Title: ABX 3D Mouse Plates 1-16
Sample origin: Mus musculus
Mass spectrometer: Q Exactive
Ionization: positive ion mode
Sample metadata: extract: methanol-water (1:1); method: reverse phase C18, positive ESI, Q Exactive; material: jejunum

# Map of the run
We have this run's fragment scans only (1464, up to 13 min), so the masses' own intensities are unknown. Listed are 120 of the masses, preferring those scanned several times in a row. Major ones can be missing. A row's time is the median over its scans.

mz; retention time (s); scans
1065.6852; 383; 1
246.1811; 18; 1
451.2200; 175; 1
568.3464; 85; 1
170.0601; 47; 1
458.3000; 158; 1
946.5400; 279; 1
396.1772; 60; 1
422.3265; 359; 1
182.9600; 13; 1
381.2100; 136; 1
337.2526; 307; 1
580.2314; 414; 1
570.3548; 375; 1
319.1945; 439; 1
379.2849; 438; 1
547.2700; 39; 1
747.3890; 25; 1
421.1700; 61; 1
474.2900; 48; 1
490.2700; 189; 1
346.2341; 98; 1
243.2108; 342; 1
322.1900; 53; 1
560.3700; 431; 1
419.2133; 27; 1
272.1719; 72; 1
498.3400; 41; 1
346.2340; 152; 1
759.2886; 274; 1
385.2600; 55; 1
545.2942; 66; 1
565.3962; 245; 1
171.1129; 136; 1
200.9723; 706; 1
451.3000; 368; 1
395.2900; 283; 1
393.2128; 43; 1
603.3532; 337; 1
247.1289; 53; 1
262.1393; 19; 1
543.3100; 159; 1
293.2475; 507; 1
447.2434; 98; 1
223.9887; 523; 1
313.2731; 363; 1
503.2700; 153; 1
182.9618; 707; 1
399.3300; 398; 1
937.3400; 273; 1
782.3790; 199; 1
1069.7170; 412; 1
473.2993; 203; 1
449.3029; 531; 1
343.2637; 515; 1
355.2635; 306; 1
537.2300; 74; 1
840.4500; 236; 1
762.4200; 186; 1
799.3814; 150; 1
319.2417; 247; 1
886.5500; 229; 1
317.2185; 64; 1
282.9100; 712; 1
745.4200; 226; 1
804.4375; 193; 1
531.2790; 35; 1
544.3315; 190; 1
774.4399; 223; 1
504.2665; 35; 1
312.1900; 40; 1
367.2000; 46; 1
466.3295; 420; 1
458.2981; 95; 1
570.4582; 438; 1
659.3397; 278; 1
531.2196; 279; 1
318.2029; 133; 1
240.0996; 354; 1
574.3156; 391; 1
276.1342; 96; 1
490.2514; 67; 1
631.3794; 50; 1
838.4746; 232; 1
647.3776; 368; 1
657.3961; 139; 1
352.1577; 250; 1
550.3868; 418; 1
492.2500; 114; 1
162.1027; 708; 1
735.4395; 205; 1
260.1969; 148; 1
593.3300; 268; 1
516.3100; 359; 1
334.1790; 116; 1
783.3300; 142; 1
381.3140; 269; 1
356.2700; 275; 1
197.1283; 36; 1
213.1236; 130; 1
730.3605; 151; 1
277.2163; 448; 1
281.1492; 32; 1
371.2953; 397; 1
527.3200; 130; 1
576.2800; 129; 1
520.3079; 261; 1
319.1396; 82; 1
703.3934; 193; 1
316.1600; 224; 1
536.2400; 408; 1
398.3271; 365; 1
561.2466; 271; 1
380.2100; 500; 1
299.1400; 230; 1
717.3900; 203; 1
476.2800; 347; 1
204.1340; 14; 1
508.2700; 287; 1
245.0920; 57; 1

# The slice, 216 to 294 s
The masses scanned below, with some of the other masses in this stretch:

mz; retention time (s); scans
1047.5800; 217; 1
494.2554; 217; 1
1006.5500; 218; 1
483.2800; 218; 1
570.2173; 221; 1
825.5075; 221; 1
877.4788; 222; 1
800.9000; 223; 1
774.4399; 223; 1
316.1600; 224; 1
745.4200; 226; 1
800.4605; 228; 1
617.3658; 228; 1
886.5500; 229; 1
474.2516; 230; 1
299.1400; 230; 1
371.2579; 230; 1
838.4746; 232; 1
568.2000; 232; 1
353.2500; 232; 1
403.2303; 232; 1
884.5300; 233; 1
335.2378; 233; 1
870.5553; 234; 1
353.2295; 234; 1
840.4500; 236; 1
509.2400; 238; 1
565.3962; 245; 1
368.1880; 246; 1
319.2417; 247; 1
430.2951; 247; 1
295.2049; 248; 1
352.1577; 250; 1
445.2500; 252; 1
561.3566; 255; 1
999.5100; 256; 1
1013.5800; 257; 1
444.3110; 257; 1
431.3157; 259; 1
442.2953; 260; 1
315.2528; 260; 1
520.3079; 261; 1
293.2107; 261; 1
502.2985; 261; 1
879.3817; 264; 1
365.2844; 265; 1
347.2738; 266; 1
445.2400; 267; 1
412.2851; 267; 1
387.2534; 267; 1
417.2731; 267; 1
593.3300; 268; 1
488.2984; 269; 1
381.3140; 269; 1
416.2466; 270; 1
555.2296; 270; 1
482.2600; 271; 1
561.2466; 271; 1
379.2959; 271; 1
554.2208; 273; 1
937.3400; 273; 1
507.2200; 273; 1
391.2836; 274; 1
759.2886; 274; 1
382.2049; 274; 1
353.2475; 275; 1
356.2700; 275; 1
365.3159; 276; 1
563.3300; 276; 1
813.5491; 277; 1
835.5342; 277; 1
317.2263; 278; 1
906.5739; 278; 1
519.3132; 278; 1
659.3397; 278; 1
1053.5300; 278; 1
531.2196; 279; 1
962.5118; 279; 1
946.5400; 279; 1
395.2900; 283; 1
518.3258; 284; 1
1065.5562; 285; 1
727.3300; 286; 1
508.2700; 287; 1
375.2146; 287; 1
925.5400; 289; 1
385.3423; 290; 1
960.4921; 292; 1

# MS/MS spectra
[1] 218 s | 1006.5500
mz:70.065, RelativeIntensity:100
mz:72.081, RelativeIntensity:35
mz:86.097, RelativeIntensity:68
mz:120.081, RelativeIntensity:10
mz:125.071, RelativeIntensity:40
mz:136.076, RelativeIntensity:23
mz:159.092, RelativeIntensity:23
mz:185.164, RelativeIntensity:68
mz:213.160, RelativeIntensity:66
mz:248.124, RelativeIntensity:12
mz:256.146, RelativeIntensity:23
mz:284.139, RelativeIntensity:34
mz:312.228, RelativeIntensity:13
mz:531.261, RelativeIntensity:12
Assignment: Small ions: 159.092 C10H11N2+, 136.076 C8H10NO+, 125.071 C6H9N2O+, 120.081 C8H10N+, 86.097 C5H12N+, 72.081 C4H10N+, 70.065 C4H8N+. No formula scored well. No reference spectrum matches.

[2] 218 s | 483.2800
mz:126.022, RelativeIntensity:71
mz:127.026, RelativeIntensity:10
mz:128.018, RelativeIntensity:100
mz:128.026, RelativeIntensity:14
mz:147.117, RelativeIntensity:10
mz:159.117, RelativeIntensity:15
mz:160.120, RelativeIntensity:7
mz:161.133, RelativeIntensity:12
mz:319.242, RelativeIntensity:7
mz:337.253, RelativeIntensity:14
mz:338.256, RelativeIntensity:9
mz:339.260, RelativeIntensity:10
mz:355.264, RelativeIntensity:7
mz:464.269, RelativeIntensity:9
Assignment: Small ions: 161.133 C12H17+, 159.117 C12H15+, 147.117 C11H15+. No formula scored well. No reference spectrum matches.

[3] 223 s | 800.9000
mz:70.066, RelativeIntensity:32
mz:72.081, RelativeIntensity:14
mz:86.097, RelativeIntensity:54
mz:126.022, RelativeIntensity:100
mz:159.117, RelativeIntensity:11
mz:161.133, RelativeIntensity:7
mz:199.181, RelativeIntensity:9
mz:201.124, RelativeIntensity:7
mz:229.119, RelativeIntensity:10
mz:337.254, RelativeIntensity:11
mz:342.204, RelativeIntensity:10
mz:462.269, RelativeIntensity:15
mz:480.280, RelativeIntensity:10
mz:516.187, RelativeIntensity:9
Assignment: Small ions: 161.133 C12H17+, 159.117 C12H15+, 86.097 C5H12N+, 72.081 C4H10N+, 70.066 C4H8N+. No formula scored well. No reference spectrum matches.

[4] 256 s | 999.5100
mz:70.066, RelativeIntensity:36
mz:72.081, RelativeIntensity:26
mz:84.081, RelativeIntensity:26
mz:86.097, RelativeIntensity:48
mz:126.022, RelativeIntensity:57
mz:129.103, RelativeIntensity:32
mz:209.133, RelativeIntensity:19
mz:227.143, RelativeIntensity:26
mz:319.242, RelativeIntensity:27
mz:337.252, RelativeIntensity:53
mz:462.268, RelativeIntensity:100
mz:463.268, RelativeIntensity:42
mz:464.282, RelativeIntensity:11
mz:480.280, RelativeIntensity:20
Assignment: Small ions: 86.097 C5H12N+, 84.081 C5H10N+, 72.081 C4H10N+, 70.066 C4H8N+. No formula scored well. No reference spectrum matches.

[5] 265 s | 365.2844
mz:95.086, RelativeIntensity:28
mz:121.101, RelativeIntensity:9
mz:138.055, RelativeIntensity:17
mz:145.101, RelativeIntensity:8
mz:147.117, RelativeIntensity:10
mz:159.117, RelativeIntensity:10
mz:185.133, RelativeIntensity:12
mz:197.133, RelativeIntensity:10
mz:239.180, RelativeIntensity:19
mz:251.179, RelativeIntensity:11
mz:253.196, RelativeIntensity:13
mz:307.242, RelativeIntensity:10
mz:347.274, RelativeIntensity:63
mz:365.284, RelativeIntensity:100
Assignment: Best ion formula, uncertain: C26H37O+. A better scan would help confirm this.
Assigned peaks: 95.086 C7H11+ | 121.101 C9H13+ | 145.101 C11H13+ | 147.117 C11H15+ | 159.117 C12H15+ | 185.133 C14H17+ | 197.133 C15H17+ | 239.180 C18H23+ | 251.179 C19H23+ | 253.196 C19H25+ | 307.242 C23H31+ (C3H6O lost) | 347.274 C26H35+ (H2O lost) | 365.284 C26H37O+ precursor

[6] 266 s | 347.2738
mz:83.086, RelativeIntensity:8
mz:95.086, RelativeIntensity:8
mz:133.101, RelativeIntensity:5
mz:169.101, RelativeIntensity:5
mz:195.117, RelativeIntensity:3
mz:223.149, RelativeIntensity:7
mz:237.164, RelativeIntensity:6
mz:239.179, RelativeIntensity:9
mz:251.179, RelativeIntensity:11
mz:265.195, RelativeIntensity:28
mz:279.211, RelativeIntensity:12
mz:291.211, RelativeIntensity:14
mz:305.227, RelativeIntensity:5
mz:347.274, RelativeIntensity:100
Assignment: Best ion formula, uncertain: C26H35+. A better scan would help confirm this.
Assigned peaks: 83.086 C6H11+ | 95.086 C7H11+ | 133.101 C10H13+ | 169.101 C13H13+ | 195.117 C15H15+ | 223.149 C17H19+ | 237.164 C18H21+ | 239.179 C18H23+ | 251.179 C19H23+ (C7H12 lost) | 265.195 C20H25+ (C6H10 lost) | 279.211 C21H27+ (C5H8 lost) | 291.211 C22H27+ (C4H8 lost) | 305.227 C23H29+ (C3H6 lost) | 347.274 C26H35+ precursor

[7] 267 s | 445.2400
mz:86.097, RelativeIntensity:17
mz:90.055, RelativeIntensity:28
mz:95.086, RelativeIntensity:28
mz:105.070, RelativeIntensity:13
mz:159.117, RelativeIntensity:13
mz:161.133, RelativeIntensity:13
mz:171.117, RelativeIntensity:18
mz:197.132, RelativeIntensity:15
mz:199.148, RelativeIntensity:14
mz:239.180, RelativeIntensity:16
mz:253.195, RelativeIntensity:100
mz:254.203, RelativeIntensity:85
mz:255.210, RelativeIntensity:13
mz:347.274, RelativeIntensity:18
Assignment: Small ions: 171.117 C13H15+, 161.133 C12H17+, 159.117 C12H15+, 105.070 C8H9+, 95.086 C7H11+, 90.055 C3H8NO2+, 86.097 C5H12N+. No formula scored well. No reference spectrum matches.

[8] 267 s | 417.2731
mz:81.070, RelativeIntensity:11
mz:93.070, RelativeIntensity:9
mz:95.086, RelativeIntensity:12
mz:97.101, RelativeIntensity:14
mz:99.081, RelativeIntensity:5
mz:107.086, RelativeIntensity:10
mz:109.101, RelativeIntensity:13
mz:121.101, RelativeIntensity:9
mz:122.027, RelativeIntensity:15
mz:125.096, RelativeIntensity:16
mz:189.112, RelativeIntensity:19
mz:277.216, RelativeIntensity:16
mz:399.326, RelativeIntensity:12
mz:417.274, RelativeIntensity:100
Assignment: C22H38N2NaO4+; most likely C22H38N2O4 as [M+Na]+. No structure assigned. Another ion of the same compound would help confirm this.
Assigned peaks: 81.070 C6H9+ | 93.070 C7H9+ | 95.086 C7H11+ | 97.101 C7H13+ | 99.081 C6H11O+ | 107.086 C8H11+ | 109.101 C8H13+ | 121.101 C9H13+ | 125.096 C8H13O+ | 189.112 C9H17O4+ | 277.216 C18H29O2+ | 417.274 C22H38N2NaO4+ precursor

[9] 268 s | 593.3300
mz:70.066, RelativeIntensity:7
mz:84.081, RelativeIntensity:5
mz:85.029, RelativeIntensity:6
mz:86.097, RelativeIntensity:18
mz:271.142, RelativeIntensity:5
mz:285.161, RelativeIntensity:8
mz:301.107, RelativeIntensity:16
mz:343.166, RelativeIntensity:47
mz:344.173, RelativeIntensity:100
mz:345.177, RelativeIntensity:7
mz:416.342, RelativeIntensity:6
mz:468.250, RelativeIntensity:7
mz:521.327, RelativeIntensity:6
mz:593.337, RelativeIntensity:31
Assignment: C33H45N4O6+; most likely C33H44N4O6 as [M+H]+. No structure assigned. Likely class: Tetrapyrroles and derivatives.
Candidates for C33H44N4O6 [M+H]+, with the chance of each: CCC1=C(C)C(Cc2[nH]c(C=C3N=C(CC4NC(=O)C(C)C4CC)C(C)=C3CCC(=O)O)c(CCC(=O)O)c2C)NC1=O (in silico), p=0.16 | something else, p=0.84
Assigned peaks: 70.066 C4H8N+ | 84.081 C5H10N+ | 85.029 C4H5O2+ | 86.097 C5H12N+ | 285.161 C17H21N2O2+ | 301.107 C17H17O5+ | 343.166 C19H23N2O4+ | 344.173 C19H24N2O4+• | 468.250 C26H34N3O5+ | 593.337 C33H45N4O6+ precursor

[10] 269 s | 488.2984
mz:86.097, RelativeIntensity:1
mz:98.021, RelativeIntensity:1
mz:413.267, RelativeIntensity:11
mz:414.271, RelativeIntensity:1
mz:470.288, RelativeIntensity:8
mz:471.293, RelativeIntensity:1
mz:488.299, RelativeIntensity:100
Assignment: Likely glycocholic acid, CC(CCC(=O)NCC(=O)O)C1CCC2C3C(O)CC4CC(O)CCC4(C)C3CC(O)C12C or a close isomer (C26H43NO6, [M+Na]+).
Candidates for C26H43NO6 [M+Na]+, with the chance of each: glycocholic acid, CC(CCC(=O)NCC(=O)O)C1CCC2C3C(O)CC4CC(O)CCC4(C)C3CC(O)C12C, p=0.39 | CC(CCC(=O)NCC(=O)O)C1CCC2C3CC(O)C4CC(O)CCC4(C)C3CC(O)C12C, p=0.11 | CC(CCC(=O)NCC(=O)O)C1CCC2C3(O)CCC4CC(O)CCC4(C)C3CC(O)C12C, p=0.05 | something else, p=0.45
Assigned peaks: 86.097 C5H12N+ | 98.021 C2H5NNaO2+ | 413.267 C24H38NaO4+ (C2H5NO2 lost) | 470.288 C26H41NNaO5+ (H2O lost) | 488.299 C26H43NNaO6+ precursor

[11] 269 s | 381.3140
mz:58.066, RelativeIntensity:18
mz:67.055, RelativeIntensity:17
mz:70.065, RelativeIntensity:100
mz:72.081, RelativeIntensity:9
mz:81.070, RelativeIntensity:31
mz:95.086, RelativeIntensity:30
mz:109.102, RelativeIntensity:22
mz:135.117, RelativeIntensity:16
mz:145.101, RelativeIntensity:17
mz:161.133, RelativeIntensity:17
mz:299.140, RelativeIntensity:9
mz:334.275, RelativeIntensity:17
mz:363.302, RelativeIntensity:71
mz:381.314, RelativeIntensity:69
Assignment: Small ions: 161.133 C12H17+, 145.101 C11H13+, 135.117 C10H15+, 109.102 C8H13+, 95.086 C7H11+, 81.070 C6H9+, 72.081 C4H10N+, 70.065 C4H8N+, 67.055 C5H7+, 58.066 C3H8N+. No formula scored well. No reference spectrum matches.

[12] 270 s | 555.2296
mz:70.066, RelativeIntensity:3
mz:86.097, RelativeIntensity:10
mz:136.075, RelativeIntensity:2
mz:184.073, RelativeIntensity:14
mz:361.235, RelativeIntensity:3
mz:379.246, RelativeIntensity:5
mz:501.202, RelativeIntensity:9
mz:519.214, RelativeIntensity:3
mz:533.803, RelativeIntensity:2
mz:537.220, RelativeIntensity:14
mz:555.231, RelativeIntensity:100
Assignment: Mass differences fit H2O to 537.220. Small ions: 86.097 C5H12N+, 70.066 C4H8N+. No formula scored well. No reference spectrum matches.

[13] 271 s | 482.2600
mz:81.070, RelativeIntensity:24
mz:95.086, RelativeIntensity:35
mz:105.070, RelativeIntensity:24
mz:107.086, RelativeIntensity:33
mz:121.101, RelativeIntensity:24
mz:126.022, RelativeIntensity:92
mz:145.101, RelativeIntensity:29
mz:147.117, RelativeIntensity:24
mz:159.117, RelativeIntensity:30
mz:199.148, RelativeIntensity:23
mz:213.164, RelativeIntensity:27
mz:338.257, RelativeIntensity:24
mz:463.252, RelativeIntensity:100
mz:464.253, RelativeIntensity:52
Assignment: Best ion formula, uncertain: C21H40NO11+. The call may need more than this one scan.
Assigned peaks: 81.070 C6H9+ | 95.086 C7H11+ | 105.070 C8H9+ | 107.086 C8H11+ | 121.101 C9H13+ | 145.101 C11H13+ | 147.117 C11H15+ | 159.117 C12H15+ | 199.148 C15H19+ | 213.164 C16H21+

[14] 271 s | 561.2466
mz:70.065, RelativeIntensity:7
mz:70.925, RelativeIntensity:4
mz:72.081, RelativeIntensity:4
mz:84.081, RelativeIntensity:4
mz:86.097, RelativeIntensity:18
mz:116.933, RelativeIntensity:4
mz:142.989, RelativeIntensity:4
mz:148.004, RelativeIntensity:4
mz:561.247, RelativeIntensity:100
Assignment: Small ions: 86.097 C5H12N+, 84.081 C5H10N+, 72.081 C4H10N+, 70.065 C4H8N+. No formula scored well. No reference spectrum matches.

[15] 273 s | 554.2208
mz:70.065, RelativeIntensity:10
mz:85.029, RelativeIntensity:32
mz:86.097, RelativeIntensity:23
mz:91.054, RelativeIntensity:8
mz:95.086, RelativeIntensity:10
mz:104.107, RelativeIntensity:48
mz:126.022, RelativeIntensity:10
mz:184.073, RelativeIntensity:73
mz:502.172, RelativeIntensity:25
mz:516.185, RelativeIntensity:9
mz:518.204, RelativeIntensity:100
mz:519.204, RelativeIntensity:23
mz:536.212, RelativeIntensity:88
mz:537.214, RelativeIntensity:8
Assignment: Mass differences fit H2O to 536.212. Small ions: 104.107 C5H14NO+, 95.086 C7H11+, 91.054 C7H7+, 86.097 C5H12N+, 85.029 C4H5O2+, 70.065 C4H8N+. No formula scored well. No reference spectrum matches.

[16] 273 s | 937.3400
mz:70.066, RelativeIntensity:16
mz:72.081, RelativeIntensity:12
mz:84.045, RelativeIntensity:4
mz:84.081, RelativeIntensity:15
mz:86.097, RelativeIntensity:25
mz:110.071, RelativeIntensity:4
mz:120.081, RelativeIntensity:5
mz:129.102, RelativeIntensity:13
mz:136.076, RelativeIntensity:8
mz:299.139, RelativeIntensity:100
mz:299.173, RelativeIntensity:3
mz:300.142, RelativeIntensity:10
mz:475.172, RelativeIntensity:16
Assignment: C45H53N4O18+; most likely C45H52N4O18 as [M+H]+. No structure assigned.
Candidates for C45H52N4O18 [M+H]+, with the chance of each: Bilirubin diglucuronide, C=CC1=C(C)C(=Cc2[nH]c(Cc3[nH]c(C=C4NC(=O)C(C)=C4C=C)c(C)c3CCC(=O)OC3OC(C(=O)O)C(O)C(O)C3O)c(CCC(=O)OC3OC(C(=O)O)C(O)C(O)C3O)c2C)NC1=O, p=0.27 | something else, p=0.73
Assigned peaks: 70.066 C4H8N+ | 72.081 C4H10N+ | 84.045 C4H6NO+ | 84.081 C5H10N+ | 86.097 C5H12N+ | 120.081 C8H10N+ | 136.076 C8H10NO+ | 299.139 C17H19N2O3+

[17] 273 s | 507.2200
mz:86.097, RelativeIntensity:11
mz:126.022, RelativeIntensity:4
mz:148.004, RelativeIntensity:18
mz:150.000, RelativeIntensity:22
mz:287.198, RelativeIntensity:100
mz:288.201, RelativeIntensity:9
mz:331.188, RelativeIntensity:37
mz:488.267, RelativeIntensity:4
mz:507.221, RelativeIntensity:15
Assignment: Mass differences fit C6H8O6 to 331.188. Small ions: 86.097 C5H12N+. No formula scored well. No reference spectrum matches.

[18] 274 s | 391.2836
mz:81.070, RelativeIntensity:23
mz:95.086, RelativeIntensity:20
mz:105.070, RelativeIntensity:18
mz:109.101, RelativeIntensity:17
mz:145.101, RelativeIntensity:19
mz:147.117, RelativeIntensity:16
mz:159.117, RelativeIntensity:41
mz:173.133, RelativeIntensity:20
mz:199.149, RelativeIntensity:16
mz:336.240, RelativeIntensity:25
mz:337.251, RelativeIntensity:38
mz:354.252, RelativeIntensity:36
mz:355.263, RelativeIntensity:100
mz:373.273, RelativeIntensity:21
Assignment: C24H39O4+; most likely C24H38O4 as [M+H]+. No structure assigned. Likely class: Steroids and steroid derivatives.
Candidates for C24H38O4 [M+H]+, with the chance of each: 3beta,6beta-Dihydroxychol-4-en-24-oic Acid, CC(CCC(=O)O)C1CCC2C3CC(O)C4=CC(O)CCC4(C)C3CCC12C, p=0.06 | 3beta,7beta-Dihydroxychol-5-en-24-oic Acid, CC(CCC(=O)O)C1CCC2C3C(O)C=C4CC(O)CCC4(C)C3CCC12C, p=0.06 | something else, p=0.88
Assigned peaks: 81.070 C6H9+ | 95.086 C7H11+ | 105.070 C8H9+ | 109.101 C8H13+ | 145.101 C11H13+ | 147.117 C11H15+ | 159.117 C12H15+ | 173.133 C13H17+ | 199.149 C15H19+ | 355.263 C24H35O2+ (2 H2O lost) | 373.273 C24H37O3+ (H2O lost)

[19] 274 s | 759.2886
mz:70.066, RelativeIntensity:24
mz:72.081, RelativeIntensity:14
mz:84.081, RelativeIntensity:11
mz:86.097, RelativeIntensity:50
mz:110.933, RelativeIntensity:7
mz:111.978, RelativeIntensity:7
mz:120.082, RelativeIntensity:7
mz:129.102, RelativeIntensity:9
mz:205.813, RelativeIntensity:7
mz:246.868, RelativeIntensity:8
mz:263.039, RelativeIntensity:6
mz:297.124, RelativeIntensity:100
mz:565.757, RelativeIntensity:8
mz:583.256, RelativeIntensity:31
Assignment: Best ion formula, uncertain: C39H43N4O12+. Likely class: Tetrapyrroles and derivatives.
Assigned peaks: 70.066 C4H8N+ | 72.081 C4H10N+ | 84.081 C5H10N+ | 86.097 C5H12N+ | 120.082 C8H10N+ | 297.124 C17H17N2O3+ | 583.256 C33H35N4O6+

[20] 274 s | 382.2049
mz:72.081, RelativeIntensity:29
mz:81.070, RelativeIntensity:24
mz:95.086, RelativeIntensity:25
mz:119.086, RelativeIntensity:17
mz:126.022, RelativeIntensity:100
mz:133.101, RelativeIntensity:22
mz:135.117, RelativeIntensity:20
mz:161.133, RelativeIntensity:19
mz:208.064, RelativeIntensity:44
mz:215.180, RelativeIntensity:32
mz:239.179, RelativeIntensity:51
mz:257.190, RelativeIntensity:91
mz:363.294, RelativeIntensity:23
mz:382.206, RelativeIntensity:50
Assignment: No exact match. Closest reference: FA 20:4 amide of taurine ([M+H]+ 412.2516), shifted by -30.0470 (-C2H6). Likely C20H31NO4S, observed as [M+H]+. Treat the relationship as a lead only.
Assigned peaks: 81.070 C6H9+ | 95.086 C7H11+ | 119.086 C9H11+ | 126.022 C2H8NO3S+ | 133.101 C10H13+ | 135.117 C10H15+ | 161.133 C12H17+ | 215.180 C16H23+ | 239.179 C18H23+ | 257.190 C18H25O+ | 382.206 C20H32NO4S+ precursor

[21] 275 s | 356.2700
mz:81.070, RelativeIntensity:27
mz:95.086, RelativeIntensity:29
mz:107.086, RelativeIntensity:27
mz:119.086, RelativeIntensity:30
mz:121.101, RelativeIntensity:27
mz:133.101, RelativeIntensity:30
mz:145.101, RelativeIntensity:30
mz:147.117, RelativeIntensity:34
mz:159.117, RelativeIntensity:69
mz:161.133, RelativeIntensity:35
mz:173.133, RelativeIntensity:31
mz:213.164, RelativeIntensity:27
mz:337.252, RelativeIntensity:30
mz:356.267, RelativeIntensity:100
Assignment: Candidate ion formulas, none certain: C22H34N3O+, score 0.51. If right, neutral C22H33N3O, [M+H]+. Under C22H34N3O+: fragments: 213.164 C16H21+, 173.133 C13H17+, 161.133 C12H17+, 159.117 C12H15+, 147.117 C11H15+, 145.101 C11H13+, 133.101 C10H13+, 121.101 C9H13+, 119.086 C9H11+, 107.086 C8H11+, 95.086 C7H11+, 81.070 C6H9+. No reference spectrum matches.

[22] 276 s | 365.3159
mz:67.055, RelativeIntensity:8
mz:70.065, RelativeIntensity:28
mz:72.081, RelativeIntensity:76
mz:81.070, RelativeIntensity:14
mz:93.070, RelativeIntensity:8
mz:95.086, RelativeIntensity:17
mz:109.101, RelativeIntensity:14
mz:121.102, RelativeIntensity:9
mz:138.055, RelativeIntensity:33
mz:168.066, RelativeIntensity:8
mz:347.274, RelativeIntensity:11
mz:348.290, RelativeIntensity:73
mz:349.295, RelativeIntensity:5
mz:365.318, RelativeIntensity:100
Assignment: Tentatively the lipid FA 18:3;O amide of putrescine (C22H40N2O2, [M+H]+).
Assigned peaks: 67.055 C5H7+ | 70.065 C4H8N+ | 72.081 C4H10N+ | 81.070 C6H9+ | 93.070 C7H9+ | 95.086 C7H11+ | 109.101 C8H13+ | 121.102 C9H13+ | 138.055 C7H8NO2+ | 348.290 C22H38NO2+ (NH3 lost) | 365.318 C22H41N2O2+ precursor

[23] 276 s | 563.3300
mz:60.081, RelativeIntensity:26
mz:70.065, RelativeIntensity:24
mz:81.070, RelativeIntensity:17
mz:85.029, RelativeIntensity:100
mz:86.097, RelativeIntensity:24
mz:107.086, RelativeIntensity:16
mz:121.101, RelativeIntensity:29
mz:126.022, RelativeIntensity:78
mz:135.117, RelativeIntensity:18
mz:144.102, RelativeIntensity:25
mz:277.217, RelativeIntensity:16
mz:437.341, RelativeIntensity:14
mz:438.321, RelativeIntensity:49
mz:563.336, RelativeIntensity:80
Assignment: Small ions: 144.102 C7H14NO2+, 135.117 C10H15+, 121.101 C9H13+, 107.086 C8H11+, 86.097 C5H12N+, 85.029 C4H5O2+, 81.070 C6H9+, 70.065 C4H8N+, 60.081 C3H10N+. No formula scored well. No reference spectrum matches.

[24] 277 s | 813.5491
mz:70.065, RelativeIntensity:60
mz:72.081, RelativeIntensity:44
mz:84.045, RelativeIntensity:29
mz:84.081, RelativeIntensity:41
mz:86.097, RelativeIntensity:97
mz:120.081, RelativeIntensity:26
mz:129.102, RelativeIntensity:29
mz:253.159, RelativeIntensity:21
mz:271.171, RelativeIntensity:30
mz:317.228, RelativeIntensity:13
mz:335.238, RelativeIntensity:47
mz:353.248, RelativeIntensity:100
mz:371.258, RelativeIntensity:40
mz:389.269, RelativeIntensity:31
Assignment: Small ions: 120.081 C8H10N+, 86.097 C5H12N+, 84.081 C5H10N+, 84.045 C4H6NO+, 72.081 C4H10N+, 70.065 C4H8N+. No formula scored well. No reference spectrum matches.

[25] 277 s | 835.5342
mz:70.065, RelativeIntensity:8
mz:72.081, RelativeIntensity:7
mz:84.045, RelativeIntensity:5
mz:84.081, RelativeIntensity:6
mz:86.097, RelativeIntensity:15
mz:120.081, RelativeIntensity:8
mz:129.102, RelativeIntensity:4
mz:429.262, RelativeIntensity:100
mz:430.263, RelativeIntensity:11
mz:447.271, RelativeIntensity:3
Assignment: Small ions: 120.081 C8H10N+, 86.097 C5H12N+, 84.081 C5H10N+, 72.081 C4H10N+, 70.065 C4H8N+. No formula scored well. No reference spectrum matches.

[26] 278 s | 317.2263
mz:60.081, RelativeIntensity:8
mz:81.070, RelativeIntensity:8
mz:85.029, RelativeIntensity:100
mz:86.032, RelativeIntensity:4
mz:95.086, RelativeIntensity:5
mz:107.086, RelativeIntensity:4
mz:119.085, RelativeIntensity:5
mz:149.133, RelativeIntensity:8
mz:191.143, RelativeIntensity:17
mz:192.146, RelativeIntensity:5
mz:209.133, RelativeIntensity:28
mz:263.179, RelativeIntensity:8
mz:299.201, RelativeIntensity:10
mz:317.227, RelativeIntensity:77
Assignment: Best ion formula, uncertain: C24H29+. A better scan would help confirm this.

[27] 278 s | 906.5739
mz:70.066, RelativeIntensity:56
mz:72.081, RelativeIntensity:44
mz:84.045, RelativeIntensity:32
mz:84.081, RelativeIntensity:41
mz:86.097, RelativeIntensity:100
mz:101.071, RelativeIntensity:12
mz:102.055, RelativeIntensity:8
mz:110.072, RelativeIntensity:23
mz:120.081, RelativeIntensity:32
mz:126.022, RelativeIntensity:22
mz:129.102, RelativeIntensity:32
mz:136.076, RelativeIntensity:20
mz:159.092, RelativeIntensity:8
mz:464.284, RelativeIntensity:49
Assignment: Small ions: 159.092 C10H11N2+, 136.076 C8H10NO+, 120.081 C8H10N+, 110.072 C5H8N3+, 102.055 C4H8NO2+, 101.071 C4H9N2O+, 86.097 C5H12N+, 84.081 C5H10N+, 84.045 C4H6NO+, 72.081 C4H10N+, 70.066 C4H8N+. No formula scored well. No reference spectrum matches.

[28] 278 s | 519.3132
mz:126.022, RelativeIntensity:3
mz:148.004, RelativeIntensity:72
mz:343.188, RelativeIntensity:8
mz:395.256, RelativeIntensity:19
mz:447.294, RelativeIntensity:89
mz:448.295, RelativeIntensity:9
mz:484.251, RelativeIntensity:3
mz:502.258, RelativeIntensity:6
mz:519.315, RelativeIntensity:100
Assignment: Best ion formula, uncertain: C24H48NaO10+. A better scan would help confirm this.

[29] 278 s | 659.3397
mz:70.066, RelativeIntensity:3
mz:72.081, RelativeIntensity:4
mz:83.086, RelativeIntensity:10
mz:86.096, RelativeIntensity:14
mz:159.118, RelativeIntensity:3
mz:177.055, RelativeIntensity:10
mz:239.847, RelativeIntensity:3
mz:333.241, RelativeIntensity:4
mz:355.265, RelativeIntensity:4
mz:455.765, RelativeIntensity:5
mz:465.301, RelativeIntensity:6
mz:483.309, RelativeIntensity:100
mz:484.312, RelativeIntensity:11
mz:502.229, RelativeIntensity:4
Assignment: Best ion formula, uncertain: C32H47N6O9+. The call may need more than this one scan.
Assigned peaks: 83.086 C6H11+ | 86.096 C5H12N+ | 177.055 C10H9O3+ | 483.309 C26H39N6O3+ | 502.229 C24H32N5O7+

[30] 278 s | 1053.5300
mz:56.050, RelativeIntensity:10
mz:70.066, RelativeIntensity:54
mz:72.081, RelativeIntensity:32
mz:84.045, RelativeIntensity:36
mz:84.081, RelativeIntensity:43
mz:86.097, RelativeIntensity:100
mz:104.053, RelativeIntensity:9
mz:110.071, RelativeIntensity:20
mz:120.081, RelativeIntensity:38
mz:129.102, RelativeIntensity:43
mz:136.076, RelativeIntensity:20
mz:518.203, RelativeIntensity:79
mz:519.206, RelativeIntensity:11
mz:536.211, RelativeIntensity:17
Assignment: Small ions: 136.076 C8H10NO+, 120.081 C8H10N+, 110.071 C5H8N3+, 86.097 C5H12N+, 84.081 C5H10N+, 84.045 C4H6NO+, 72.081 C4H10N+, 70.066 C4H8N+, 56.050 C3H6N+. No formula scored well. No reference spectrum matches.

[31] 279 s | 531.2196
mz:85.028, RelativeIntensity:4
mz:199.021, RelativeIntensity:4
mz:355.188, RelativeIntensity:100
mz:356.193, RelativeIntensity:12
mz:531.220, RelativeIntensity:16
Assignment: C26H36NaO10+; most likely C26H36O10 as [M+Na]+. No structure assigned.
Assigned peaks: 85.028 C4H5O2+ | 199.021 C6H8NaO6+ | 355.188 C20H28NaO4+ | 531.220 C26H36NaO10+ precursor

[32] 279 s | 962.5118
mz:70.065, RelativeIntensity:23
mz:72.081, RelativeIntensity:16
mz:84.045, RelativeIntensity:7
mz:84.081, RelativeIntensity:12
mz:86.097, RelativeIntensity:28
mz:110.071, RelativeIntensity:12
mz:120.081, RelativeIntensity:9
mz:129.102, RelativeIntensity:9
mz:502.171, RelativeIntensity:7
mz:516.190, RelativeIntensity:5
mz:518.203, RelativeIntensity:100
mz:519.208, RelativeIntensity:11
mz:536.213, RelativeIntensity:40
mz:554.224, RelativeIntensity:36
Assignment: Small ions: 120.081 C8H10N+, 110.071 C5H8N3+, 86.097 C5H12N+, 84.081 C5H10N+, 84.045 C4H6NO+, 72.081 C4H10N+, 70.065 C4H8N+. No formula scored well. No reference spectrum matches.

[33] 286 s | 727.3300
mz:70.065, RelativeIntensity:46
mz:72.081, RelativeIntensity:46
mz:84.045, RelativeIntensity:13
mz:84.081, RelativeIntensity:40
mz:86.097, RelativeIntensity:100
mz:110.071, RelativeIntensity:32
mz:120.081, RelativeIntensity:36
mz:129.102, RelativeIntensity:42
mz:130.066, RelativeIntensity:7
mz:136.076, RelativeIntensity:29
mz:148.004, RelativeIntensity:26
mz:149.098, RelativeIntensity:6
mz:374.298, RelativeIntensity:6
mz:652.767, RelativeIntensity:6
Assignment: Small ions: 136.076 C8H10NO+, 130.066 C9H8N+, 120.081 C8H10N+, 110.071 C5H8N3+, 86.097 C5H12N+, 84.081 C5H10N+, 84.045 C4H6NO+, 72.081 C4H10N+, 70.065 C4H8N+. No formula scored well. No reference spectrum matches.

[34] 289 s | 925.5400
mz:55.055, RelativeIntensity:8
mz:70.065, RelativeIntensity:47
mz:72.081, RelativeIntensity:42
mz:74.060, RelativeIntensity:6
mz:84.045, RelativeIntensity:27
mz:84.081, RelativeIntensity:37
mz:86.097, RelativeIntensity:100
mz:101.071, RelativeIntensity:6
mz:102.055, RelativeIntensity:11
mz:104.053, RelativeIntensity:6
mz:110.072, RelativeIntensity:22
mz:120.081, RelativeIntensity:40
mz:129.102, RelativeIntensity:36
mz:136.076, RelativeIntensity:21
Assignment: Small ions: 136.076 C8H10NO+, 120.081 C8H10N+, 110.072 C5H8N3+, 102.055 C4H8NO2+, 101.071 C4H9N2O+, 86.097 C5H12N+, 84.081 C5H10N+, 84.045 C4H6NO+, 74.060 C3H8NO+, 72.081 C4H10N+, 70.065 C4H8N+, 55.055 C4H7+. No formula scored well. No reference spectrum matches.

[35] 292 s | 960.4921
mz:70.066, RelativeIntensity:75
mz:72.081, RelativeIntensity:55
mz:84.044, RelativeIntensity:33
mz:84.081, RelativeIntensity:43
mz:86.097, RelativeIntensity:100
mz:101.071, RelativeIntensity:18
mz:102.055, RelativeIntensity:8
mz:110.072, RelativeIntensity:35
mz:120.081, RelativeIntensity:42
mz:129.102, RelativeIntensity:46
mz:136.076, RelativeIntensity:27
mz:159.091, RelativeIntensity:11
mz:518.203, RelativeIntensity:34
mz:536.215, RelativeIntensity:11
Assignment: Small ions: 159.091 C10H11N2+, 136.076 C8H10NO+, 120.081 C8H10N+, 110.072 C5H8N3+, 102.055 C4H8NO2+, 101.071 C4H9N2O+, 86.097 C5H12N+, 84.081 C5H10N+, 84.044 C4H6NO+, 72.081 C4H10N+, 70.066 C4H8N+. No formula scored well. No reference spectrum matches.

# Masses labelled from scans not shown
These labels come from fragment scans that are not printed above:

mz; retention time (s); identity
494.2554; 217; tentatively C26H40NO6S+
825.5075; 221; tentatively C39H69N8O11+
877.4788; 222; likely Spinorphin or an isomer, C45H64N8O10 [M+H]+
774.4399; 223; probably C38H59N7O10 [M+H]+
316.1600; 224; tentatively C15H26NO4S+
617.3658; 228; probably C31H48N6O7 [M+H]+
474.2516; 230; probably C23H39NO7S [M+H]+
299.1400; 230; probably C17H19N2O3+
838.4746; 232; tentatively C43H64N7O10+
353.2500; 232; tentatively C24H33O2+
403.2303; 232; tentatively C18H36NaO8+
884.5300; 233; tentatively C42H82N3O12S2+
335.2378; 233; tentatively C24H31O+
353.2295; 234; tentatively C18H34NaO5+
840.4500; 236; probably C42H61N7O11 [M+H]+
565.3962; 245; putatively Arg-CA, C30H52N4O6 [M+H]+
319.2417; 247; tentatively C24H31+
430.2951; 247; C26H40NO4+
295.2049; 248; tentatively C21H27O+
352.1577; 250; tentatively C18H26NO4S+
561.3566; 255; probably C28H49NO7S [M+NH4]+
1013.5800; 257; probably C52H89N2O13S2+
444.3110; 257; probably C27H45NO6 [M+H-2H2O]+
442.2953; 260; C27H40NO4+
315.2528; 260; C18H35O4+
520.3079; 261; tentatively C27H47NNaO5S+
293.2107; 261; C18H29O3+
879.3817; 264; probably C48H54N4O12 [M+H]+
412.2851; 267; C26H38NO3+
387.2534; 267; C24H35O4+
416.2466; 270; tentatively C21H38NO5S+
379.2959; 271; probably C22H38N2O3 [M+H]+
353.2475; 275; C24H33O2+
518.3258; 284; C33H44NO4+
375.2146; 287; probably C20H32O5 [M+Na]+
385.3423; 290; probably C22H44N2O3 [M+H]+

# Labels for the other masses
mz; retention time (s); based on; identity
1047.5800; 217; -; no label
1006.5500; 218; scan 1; no label
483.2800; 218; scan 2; no label
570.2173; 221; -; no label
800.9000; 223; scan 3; no label
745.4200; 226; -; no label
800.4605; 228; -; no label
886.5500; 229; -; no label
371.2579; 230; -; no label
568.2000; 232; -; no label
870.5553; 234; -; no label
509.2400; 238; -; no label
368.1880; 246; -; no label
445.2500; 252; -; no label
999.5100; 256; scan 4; no label
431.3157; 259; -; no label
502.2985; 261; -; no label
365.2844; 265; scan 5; tentatively C26H37O+
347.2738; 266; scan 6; tentatively C26H35+
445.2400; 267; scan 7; no label
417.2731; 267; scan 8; probably C22H38N2O4 [M+Na]+
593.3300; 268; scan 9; probably C33H44N4O6 [M+H]+
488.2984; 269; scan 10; likely glycocholic acid or an isomer, C26H43NO6 [M+Na]+
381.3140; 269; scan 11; no label
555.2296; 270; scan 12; no label
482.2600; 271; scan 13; tentatively C21H40NO11+
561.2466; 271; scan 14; no label
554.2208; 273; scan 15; no label
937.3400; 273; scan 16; probably C45H52N4O18 [M+H]+
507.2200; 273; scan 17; no label
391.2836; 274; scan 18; probably C24H38O4 [M+H]+
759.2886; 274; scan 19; tentatively C39H43N4O12+
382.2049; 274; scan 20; probably C20H31NO4S [M+H]+
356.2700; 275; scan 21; no label
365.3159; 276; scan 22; tentatively FA 18:3;O amide of putrescine, C22H40N2O2 [M+H]+
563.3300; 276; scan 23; no label
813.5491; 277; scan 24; no label
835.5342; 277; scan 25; no label
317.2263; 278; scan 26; tentatively C24H29+
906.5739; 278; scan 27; no label
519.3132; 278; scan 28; tentatively C24H48NaO10+
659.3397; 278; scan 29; tentatively C32H47N6O9+
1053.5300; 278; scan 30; no label
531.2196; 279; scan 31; probably C26H36O10 [M+Na]+
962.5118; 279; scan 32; no label
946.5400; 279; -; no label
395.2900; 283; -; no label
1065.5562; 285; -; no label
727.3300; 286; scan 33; no label
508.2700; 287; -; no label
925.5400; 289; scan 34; no label
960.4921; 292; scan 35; no label